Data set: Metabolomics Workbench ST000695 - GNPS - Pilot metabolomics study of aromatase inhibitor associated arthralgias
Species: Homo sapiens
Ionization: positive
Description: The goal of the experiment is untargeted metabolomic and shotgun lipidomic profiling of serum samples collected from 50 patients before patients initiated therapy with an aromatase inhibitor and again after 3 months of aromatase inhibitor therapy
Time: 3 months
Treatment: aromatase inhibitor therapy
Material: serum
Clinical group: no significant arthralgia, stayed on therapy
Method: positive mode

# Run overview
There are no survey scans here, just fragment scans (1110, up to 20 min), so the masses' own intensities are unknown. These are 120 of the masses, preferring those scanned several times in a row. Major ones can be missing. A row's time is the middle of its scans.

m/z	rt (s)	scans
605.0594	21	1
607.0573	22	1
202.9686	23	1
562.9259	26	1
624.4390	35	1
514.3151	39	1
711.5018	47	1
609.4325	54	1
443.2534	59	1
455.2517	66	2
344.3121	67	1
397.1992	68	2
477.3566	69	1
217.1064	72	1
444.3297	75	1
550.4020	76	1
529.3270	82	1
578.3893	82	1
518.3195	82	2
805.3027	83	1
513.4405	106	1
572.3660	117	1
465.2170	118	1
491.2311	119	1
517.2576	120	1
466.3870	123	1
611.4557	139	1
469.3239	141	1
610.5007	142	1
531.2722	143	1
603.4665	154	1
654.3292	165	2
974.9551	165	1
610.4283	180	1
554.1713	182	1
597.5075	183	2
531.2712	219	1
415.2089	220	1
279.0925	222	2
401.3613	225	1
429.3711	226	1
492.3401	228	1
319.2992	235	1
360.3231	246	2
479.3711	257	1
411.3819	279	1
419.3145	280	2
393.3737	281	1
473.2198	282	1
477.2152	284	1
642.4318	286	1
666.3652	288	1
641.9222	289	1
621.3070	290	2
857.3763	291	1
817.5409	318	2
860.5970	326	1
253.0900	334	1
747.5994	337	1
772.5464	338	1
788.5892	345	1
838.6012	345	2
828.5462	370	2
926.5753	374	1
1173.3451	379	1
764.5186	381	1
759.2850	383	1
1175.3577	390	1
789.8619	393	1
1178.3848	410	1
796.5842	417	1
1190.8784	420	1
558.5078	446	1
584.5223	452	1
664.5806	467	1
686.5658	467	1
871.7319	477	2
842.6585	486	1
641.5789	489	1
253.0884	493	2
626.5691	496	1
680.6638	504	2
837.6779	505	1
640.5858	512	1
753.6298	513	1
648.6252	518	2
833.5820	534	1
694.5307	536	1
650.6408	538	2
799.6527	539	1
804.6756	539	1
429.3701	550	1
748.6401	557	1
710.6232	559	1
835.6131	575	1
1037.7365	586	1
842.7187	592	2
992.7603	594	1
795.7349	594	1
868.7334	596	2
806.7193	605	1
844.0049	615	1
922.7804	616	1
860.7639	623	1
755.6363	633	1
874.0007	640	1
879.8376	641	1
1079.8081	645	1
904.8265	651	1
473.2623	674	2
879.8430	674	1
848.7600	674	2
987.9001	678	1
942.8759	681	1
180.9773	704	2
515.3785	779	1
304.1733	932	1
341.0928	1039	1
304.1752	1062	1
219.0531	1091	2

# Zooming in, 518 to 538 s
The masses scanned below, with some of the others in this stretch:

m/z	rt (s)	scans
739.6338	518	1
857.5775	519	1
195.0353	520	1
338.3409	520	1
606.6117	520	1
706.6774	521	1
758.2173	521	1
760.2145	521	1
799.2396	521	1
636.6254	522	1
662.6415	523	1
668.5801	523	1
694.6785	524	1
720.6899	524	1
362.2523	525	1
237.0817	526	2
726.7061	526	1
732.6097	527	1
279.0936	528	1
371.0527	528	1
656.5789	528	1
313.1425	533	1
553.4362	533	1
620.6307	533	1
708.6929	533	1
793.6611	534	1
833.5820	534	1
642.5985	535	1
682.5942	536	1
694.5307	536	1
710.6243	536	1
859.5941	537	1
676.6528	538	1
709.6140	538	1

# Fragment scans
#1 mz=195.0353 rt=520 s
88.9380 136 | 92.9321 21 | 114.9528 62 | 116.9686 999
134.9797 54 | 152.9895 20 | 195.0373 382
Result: Likely inorganic or metal-containing ion.

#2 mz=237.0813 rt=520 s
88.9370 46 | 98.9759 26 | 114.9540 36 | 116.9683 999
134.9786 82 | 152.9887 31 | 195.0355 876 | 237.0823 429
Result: Likely inorganic or metal-containing ion.

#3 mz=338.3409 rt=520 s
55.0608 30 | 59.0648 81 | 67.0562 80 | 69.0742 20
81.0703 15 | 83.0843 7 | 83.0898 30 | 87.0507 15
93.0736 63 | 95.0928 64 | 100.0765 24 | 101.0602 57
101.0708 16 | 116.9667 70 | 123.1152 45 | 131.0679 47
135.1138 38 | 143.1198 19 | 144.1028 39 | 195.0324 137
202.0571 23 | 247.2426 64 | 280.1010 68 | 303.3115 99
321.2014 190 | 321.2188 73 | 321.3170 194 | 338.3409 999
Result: Ion formula probably C22H44NO+.

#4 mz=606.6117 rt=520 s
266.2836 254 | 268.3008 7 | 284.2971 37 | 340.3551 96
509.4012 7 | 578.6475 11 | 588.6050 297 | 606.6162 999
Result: The ion is C40H80NO2+. Likely class: Sphingolipids.
Fragment ions: 266.2836 C18H36N+; 284.2971 C18H38NO+; 588.6050 C40H78NO+; 606.6162 C40H80NO2+ (precursor)
Candidates for C40H79NO2 [M+H]+, with the chance of each: N-[(E,2S,3R)-3-hydroxyoctadec-4-en-2-yl]docosanamide, CCCCCCCCCCCCCC=CC(O)C(C)NC(=O)CCCCCCCCCCCCCCCCCCCCC: 0.43; CCCCCCCCCCCCCC=CC(O)CCNC(=O)CCCCCCCCCCCCCCCCCCCCC (in silico): 0.03; CCCCCCCCCCCCCC=CCC(CO)NC(=O)CCCCCCCCCCCCCCCCCCCCC (in silico): 0.03; none of these: 0.51

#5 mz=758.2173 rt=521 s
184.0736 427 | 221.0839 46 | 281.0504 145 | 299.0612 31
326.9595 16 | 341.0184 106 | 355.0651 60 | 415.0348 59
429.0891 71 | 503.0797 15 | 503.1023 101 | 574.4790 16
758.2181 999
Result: Likely siloxane background ion.

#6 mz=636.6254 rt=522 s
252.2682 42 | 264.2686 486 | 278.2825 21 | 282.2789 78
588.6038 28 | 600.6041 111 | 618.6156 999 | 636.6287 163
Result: Cer 18:1;O2/23:0, C41H81NO3, [M+H]+; ceramide by its class-specific fragments.
Fragment ions: 252.2682 C17H34N+; 264.2686 C18H34N+; 282.2789 C18H36NO+; 600.6041 C41H78NO+; 618.6156 C41H80NO2+; 636.6287 C41H82NO3+ (precursor)

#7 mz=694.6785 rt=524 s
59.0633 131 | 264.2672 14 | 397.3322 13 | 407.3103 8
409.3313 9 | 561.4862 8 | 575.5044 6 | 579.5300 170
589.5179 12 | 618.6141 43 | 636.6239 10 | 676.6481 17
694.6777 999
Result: Likely inorganic or metal-containing ion.

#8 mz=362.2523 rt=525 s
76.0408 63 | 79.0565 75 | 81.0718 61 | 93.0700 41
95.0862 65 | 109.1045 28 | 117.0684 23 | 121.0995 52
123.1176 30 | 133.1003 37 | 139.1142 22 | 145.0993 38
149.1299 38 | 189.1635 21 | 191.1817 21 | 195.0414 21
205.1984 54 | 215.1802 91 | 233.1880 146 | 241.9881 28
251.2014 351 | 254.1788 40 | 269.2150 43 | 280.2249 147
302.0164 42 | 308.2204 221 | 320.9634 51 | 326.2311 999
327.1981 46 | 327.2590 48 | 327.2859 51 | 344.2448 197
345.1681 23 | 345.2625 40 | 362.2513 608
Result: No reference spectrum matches. Formula candidates: C18H36NO6+ 0.93. Top candidate: [M+H]+ of C18H35NO6. Under C18H36NO6+: peaks explained: 344.2448 C18H34NO5+, 326.2311 C18H32NO4+, 251.2014 C16H27O2+, 215.1802 C16H23+, 95.0862 C7H11+, 93.0700 C7H9+. Mass differences fit H2O to 344.2448.

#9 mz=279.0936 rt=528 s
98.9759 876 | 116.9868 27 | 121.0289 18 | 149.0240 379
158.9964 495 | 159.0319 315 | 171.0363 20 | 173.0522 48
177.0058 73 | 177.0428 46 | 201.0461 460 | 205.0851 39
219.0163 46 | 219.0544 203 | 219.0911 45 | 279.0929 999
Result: The ion is C18H16OP+. Some main peaks are unassigned, so the spectrum may be mixed.

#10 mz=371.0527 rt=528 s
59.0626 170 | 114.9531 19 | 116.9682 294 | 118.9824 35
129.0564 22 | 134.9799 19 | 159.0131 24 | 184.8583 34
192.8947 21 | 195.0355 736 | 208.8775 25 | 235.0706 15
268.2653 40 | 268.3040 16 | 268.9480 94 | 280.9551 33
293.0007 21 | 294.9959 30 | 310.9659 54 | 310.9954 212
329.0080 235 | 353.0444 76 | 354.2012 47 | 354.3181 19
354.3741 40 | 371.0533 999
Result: Likely metal adduct ion.

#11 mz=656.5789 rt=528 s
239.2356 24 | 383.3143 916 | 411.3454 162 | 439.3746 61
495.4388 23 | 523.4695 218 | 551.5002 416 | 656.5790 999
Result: Lipid: TG 36:0 (C39H74O6, [M+NH4]+).
Fragment ions: 383.3143 C23H43O4+; 411.3454 C25H47O4+; 523.4695 C33H63O4+; 551.5002 C35H67O4+; 656.5790 C39H78NO6+ (precursor)

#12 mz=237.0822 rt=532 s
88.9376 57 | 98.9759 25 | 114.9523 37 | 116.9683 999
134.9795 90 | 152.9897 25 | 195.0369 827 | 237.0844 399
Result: Likely inorganic or metal-containing ion.

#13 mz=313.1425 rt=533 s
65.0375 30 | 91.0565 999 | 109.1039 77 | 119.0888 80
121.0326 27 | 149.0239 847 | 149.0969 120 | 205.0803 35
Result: The ion is C19H21O4+. This scan alone may not settle the call.

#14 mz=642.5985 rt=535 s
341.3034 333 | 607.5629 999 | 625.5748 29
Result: Fragments are those of a diacylglycerol. Mass fits DG 18:0_18:0, C39H76O5, as [M+NH4]+. The spectrum gives chain length, not branching or attachment site.
Fragment ions: 341.3034 C21H41O3+; 607.5629 C39H75O4+

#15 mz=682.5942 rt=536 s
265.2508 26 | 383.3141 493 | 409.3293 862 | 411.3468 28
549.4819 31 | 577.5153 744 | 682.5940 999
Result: C41H80NO6+; most likely C41H76O6 as [M+NH4]+. No structure assigned. Likely class: Glycerolipids.
Fragment ions: 383.3141 C23H43O4+; 409.3293 C25H45O4+; 682.5940 C41H80NO6+ (precursor)

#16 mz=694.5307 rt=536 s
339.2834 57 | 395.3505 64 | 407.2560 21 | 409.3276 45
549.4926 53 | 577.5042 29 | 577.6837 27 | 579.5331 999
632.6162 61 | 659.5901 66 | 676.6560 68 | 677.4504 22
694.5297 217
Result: The ion is C37H77NO8P+.

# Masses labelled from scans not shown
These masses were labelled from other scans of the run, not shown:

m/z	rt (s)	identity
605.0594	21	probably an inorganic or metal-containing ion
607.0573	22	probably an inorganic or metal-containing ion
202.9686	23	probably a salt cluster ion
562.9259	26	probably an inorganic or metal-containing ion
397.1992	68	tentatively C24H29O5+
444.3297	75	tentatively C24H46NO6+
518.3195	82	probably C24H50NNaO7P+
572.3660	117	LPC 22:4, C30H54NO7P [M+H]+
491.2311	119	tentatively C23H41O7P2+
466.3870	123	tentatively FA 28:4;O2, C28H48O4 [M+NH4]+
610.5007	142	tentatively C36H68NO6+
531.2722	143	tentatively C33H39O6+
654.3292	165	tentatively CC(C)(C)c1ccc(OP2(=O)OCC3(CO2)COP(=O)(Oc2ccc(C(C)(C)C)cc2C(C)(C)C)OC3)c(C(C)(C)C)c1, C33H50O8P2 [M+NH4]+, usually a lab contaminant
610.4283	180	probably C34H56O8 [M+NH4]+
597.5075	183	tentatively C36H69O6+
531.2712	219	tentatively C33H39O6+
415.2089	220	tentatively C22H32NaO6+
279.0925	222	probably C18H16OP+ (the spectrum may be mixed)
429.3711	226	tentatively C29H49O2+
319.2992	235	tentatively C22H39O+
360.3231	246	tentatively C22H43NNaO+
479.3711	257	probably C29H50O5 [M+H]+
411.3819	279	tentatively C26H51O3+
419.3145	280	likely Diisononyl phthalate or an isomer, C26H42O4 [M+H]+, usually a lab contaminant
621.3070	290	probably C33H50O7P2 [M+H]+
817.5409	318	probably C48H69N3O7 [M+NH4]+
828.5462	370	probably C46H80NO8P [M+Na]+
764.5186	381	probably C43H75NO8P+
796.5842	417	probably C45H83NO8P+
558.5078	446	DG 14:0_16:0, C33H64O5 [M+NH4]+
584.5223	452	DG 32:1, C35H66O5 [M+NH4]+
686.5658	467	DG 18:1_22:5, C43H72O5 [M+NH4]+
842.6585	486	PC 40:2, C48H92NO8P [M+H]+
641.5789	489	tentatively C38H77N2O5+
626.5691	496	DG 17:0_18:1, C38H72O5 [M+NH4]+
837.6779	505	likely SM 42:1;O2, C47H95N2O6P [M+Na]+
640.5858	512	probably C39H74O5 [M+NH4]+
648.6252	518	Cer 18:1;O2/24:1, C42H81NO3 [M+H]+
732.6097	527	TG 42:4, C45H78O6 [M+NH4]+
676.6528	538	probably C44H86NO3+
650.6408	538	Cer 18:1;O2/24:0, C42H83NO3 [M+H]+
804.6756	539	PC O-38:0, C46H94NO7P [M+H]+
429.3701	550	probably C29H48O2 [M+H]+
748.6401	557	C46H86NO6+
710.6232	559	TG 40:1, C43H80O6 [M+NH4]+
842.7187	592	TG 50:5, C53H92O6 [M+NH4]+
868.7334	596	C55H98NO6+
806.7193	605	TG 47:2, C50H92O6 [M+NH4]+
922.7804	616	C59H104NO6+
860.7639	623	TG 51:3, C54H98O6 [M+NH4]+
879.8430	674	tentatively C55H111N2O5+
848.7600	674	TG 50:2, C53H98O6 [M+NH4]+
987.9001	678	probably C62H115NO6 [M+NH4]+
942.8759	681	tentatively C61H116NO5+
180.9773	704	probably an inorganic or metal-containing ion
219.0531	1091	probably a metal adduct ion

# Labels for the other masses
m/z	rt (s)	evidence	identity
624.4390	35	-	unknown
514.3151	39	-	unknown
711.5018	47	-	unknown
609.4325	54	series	likely a PEG-type polymer or detergent, one of a series 44.026 Da apart in neutral mass
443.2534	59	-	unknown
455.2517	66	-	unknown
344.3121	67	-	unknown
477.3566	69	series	likely a PEG-type polymer or detergent, one of a series 44.026 Da apart in neutral mass
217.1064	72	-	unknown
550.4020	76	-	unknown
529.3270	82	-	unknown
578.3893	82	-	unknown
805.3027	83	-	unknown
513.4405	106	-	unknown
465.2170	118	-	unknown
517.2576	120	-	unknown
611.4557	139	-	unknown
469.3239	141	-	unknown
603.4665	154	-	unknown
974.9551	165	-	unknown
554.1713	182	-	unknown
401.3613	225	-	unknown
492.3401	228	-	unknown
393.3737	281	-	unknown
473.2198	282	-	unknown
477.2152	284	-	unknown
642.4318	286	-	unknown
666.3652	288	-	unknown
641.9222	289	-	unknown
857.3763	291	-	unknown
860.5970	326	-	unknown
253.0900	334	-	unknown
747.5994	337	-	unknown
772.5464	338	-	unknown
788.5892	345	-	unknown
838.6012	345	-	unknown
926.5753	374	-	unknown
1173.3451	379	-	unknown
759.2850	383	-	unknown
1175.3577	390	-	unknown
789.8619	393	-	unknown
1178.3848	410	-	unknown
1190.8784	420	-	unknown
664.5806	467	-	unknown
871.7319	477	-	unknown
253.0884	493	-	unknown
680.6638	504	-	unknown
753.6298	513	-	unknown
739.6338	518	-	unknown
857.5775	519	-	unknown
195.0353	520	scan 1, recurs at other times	probably an inorganic or metal-containing ion (perhaps background, or a peak's tail)
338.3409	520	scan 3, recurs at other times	tentatively C22H44NO+ (perhaps background, or a peak's tail)
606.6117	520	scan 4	C40H80NO2+
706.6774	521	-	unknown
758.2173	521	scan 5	probably a siloxane background ion
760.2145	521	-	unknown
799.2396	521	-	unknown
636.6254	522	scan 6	Cer 18:1;O2/23:0, C41H81NO3 [M+H]+
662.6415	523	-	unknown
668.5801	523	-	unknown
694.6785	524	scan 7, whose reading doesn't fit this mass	unknown
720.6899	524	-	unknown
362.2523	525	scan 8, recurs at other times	unknown (perhaps background, or a peak's tail)
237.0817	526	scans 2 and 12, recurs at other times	probably an inorganic or metal-containing ion (perhaps background, or a peak's tail)
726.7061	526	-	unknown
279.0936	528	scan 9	probably C18H16OP+ (the spectrum may be mixed)
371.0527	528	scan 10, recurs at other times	probably a metal adduct ion (perhaps background, or a peak's tail)
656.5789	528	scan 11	TG 36:0, C39H74O6 [M+NH4]+
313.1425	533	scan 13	probably C19H21O4+
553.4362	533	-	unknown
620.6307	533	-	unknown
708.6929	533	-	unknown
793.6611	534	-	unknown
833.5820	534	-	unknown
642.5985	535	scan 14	DG 18:0_18:0, C39H76O5 [M+NH4]+
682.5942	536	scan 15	probably C41H76O6 [M+NH4]+
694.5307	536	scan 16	probably C37H77NO8P+
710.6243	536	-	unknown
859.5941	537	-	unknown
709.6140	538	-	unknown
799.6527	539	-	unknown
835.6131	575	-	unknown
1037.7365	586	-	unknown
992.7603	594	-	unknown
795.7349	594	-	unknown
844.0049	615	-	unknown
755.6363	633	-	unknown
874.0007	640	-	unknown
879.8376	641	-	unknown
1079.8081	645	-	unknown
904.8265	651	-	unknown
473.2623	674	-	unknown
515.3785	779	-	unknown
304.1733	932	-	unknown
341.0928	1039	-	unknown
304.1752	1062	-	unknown